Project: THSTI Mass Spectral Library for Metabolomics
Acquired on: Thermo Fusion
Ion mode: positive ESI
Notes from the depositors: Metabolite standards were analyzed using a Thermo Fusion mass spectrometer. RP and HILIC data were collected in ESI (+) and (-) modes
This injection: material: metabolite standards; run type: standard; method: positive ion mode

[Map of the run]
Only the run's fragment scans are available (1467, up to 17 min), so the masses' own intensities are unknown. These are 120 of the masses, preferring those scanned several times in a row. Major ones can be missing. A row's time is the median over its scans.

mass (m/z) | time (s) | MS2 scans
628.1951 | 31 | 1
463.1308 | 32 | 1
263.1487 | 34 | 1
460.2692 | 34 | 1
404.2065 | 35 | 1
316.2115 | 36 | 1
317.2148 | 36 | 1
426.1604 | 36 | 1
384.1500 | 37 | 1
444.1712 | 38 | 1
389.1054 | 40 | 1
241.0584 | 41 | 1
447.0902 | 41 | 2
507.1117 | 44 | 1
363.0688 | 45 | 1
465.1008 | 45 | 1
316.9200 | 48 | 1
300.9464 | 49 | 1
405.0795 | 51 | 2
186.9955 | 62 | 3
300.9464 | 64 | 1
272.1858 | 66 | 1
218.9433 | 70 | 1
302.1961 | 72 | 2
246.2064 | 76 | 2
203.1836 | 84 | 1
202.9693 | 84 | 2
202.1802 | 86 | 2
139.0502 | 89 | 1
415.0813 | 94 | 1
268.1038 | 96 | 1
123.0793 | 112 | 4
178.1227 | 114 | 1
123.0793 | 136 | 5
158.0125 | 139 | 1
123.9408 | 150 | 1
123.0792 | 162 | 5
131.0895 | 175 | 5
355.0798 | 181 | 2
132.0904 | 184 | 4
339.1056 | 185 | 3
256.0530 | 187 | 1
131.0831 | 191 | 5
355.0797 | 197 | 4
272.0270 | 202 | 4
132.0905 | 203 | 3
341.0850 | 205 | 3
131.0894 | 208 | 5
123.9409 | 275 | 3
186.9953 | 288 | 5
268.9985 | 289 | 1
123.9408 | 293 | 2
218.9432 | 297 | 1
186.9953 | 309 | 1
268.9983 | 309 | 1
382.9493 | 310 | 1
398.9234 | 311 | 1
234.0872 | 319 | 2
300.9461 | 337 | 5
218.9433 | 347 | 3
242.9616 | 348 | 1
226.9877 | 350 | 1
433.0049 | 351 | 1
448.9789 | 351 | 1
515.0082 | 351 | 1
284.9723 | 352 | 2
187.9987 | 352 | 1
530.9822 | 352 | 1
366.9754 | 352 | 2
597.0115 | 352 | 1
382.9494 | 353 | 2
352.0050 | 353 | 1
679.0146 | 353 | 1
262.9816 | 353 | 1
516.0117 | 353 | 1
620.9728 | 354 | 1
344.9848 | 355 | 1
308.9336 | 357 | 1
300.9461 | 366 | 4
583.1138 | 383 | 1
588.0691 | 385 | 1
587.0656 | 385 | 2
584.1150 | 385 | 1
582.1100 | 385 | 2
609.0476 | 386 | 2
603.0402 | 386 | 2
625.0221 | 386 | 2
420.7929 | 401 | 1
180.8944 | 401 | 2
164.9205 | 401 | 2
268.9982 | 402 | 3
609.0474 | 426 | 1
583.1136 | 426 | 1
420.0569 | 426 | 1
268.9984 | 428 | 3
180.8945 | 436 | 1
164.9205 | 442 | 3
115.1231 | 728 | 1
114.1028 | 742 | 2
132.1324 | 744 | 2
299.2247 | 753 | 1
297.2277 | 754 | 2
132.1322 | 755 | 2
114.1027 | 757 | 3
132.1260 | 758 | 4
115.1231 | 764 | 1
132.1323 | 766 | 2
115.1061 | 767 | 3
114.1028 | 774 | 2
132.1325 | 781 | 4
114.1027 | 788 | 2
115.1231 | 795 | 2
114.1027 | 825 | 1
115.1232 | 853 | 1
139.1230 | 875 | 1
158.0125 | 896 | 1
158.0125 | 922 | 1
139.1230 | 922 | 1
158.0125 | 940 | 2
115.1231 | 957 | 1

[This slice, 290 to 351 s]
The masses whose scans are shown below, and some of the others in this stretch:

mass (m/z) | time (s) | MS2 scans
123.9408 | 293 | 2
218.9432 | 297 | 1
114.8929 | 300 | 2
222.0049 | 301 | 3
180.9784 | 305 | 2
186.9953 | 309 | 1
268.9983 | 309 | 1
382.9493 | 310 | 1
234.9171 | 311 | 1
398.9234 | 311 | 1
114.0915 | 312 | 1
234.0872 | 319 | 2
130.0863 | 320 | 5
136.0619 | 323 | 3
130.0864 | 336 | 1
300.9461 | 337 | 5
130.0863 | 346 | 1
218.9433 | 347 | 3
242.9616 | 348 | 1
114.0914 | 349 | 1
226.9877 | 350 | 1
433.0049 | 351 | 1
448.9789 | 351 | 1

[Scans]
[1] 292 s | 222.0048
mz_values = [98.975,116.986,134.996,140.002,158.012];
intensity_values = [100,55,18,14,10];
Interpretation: Reads as calcium adduct ion (CaC6H9NO4Na+).

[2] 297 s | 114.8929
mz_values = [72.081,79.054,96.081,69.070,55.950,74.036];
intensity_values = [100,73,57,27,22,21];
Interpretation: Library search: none. No formula scored well.

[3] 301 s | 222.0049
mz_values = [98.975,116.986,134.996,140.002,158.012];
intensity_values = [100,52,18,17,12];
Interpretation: Reads as calcium adduct ion (CaC6H9NO4Na+).

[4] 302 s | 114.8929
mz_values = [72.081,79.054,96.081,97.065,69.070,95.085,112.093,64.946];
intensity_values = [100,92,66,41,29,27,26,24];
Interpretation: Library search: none. No formula scored well.

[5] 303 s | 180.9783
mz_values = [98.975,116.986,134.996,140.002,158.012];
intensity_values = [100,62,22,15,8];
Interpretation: Likely inorganic or metal-containing ion.

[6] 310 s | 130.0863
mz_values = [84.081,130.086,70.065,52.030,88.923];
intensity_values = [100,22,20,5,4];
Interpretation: Likely formula C6H11NO2 ([M+H]+, ion C6H12NO2+). Likely class: Carboxylic acids and derivatives.
Structure candidates for C6H11NO2 [M+H]+, most likely first: Pipecolic acid, O=C(O)C1CCCCN1, p=10% | none of these, p=90%
Peak formulas, by exact mass: m/z 70.065 C4H8N+ (C2H4O2 lost) | m/z 84.081 C5H10N+ (CH2O2 lost) | m/z 130.086 precursor

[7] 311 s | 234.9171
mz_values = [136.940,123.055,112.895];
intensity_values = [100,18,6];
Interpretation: Likely inorganic or metal-containing ion. This scan alone may not settle the call.

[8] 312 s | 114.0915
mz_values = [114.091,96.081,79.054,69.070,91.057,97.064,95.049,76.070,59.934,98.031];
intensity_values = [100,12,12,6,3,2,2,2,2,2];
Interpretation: Composition C6H12NO+; not identified further.
Peak formulas, by exact mass: m/z 69.070 C5H9+ (CH3NO lost) | m/z 79.054 C6H7+ (H2O + NH3 lost) | m/z 96.081 C6H10N+ (H2O lost) | m/z 97.064 C6H9O+ (NH3 lost) | m/z 114.091 precursor

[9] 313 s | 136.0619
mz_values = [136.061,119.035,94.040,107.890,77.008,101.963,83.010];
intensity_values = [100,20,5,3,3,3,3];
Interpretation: Composition C5H6N5+; not identified further. Likely class: Imidazopyrimidines.
Peak formulas, by exact mass: m/z 94.040 C4H4N3+ (CH2N2 lost) | m/z 119.035 C5H3N4+ (NH3 lost) | m/z 136.061 precursor

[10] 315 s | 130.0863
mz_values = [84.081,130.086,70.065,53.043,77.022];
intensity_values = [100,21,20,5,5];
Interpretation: Likely formula C6H11NO2 ([M+H]+, ion C6H12NO2+).
Peak formulas, by exact mass: m/z 70.065 C4H8N+ (C2H4O2 lost) | m/z 84.081 C5H10N+ (CH2O2 lost) | m/z 130.086 precursor

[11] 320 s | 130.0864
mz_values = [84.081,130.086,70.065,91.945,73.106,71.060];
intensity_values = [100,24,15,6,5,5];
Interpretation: Likely formula C6H11NO2 ([M+H]+, ion C6H12NO2+). Likely class: Carboxylic acids and derivatives.
Peak formulas, by exact mass: m/z 70.065 C4H8N+ (C2H4O2 lost) | m/z 84.081 C5H10N+ (CH2O2 lost) | m/z 130.086 precursor

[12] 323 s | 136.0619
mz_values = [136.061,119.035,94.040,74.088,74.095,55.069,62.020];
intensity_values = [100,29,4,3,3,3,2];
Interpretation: Composition C5H6N5+; not identified further. Likely class: Imidazopyrimidines.
Peak formulas, by exact mass: m/z 94.040 C4H4N3+ (CH2N2 lost) | m/z 119.035 C5H3N4+ (NH3 lost) | m/z 136.061 precursor

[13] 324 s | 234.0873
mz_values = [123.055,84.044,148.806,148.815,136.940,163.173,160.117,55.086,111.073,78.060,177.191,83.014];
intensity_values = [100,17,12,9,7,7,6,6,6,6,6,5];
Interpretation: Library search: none. Ranked ion formulas (unconfirmed): C11H12N3O3+ 0.30. Fragments with one fitting formula: 123.055 C6H7N2O+, 84.044 C4H6NO+. Possible markers: 84.044 (glutamate or glutamine fragment).

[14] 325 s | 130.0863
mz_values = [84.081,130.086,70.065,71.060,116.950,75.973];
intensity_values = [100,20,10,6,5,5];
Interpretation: Likely formula C6H11NO2 ([M+H]+, ion C6H12NO2+).
Peak formulas, by exact mass: m/z 70.065 C4H8N+ (C2H4O2 lost) | m/z 84.081 C5H10N+ (CH2O2 lost) | m/z 130.086 precursor

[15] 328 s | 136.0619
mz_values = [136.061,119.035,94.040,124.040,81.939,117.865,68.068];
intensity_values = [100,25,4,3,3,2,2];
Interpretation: Composition C5H6N5+; not identified further. Likely class: Imidazopyrimidines.
Peak formulas, by exact mass: m/z 94.040 C4H4N3+ (CH2N2 lost) | m/z 119.035 C5H3N4+ (NH3 lost) | m/z 136.061 precursor

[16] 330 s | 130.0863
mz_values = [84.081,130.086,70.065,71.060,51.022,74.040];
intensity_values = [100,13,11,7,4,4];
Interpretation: Likely formula C6H11NO2 ([M+H]+, ion C6H12NO2+).
Peak formulas, by exact mass: m/z 51.022 C4H3+ | m/z 70.065 C4H8N+ (C2H4O2 lost) | m/z 84.081 C5H10N+ (CH2O2 lost) | m/z 130.086 precursor

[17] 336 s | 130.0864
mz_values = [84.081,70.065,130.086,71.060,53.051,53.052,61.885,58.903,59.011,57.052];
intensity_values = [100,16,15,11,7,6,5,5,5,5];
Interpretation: Likely formula C6H11NO2 ([M+H]+, ion C6H12NO2+).
Structure candidates for C6H11NO2 [M+H]+, most likely first: Pipecolic acid, O=C(O)C1CCCCN1, p=14% | none of these, p=86%
Peak formulas, by exact mass: m/z 70.065 C4H8N+ (C2H4O2 lost) | m/z 84.081 C5H10N+ (CH2O2 lost) | m/z 130.086 precursor

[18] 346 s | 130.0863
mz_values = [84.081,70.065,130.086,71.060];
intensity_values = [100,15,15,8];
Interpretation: Likely formula C6H11NO2 ([M+H]+, ion C6H12NO2+).
Structure candidates for C6H11NO2 [M+H]+, most likely first: Pipecolic acid, O=C(O)C1CCCCN1, p=14% | none of these, p=86%
Peak formulas, by exact mass: m/z 70.065 C4H8N+ (C2H4O2 lost) | m/z 84.081 C5H10N+ (CH2O2 lost) | m/z 130.086 precursor

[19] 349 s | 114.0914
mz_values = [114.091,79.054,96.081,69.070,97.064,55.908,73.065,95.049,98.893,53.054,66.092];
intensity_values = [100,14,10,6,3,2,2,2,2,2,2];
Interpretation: Composition C6H12NO+; not identified further.
Peak formulas, by exact mass: m/z 69.070 C5H9+ (CH3NO lost) | m/z 73.065 C4H9O+ (C2H3N lost) | m/z 79.054 C6H7+ (H2O + NH3 lost) | m/z 96.081 C6H10N+ (H2O lost) | m/z 97.064 C6H9O+ (NH3 lost) | m/z 114.091 precursor

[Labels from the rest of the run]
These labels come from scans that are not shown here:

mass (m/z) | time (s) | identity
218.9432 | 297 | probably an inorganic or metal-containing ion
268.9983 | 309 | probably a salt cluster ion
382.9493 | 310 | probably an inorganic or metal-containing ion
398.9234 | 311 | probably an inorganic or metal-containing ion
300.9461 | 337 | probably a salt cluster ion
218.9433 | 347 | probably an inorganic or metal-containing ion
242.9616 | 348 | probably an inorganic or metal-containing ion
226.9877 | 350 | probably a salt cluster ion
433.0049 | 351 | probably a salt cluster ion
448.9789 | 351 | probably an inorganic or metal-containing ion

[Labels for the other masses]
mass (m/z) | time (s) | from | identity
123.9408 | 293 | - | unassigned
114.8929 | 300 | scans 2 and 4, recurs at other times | unassigned (perhaps background, or a peak's tail)
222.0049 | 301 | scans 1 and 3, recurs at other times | probably a calcium adduct ion (perhaps background, or a peak's tail)
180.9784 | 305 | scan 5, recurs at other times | probably an inorganic or metal-containing ion (perhaps background, or a peak's tail)
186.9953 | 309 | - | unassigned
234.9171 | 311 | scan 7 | probably an inorganic or metal-containing ion
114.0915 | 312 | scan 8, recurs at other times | C6H12NO+ (perhaps background, or a peak's tail)
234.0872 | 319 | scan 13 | unassigned
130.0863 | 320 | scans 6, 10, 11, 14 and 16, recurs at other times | probably C6H11NO2 [M+H]+ (perhaps background, or a peak's tail)
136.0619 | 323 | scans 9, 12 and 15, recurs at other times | C5H6N5+ (perhaps background, or a peak's tail)
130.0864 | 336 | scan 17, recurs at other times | probably C6H11NO2 [M+H]+ (perhaps background, or a peak's tail)
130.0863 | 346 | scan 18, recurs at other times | probably C6H11NO2 [M+H]+ (perhaps background, or a peak's tail)
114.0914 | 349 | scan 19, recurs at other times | C6H12NO+ (perhaps background, or a peak's tail)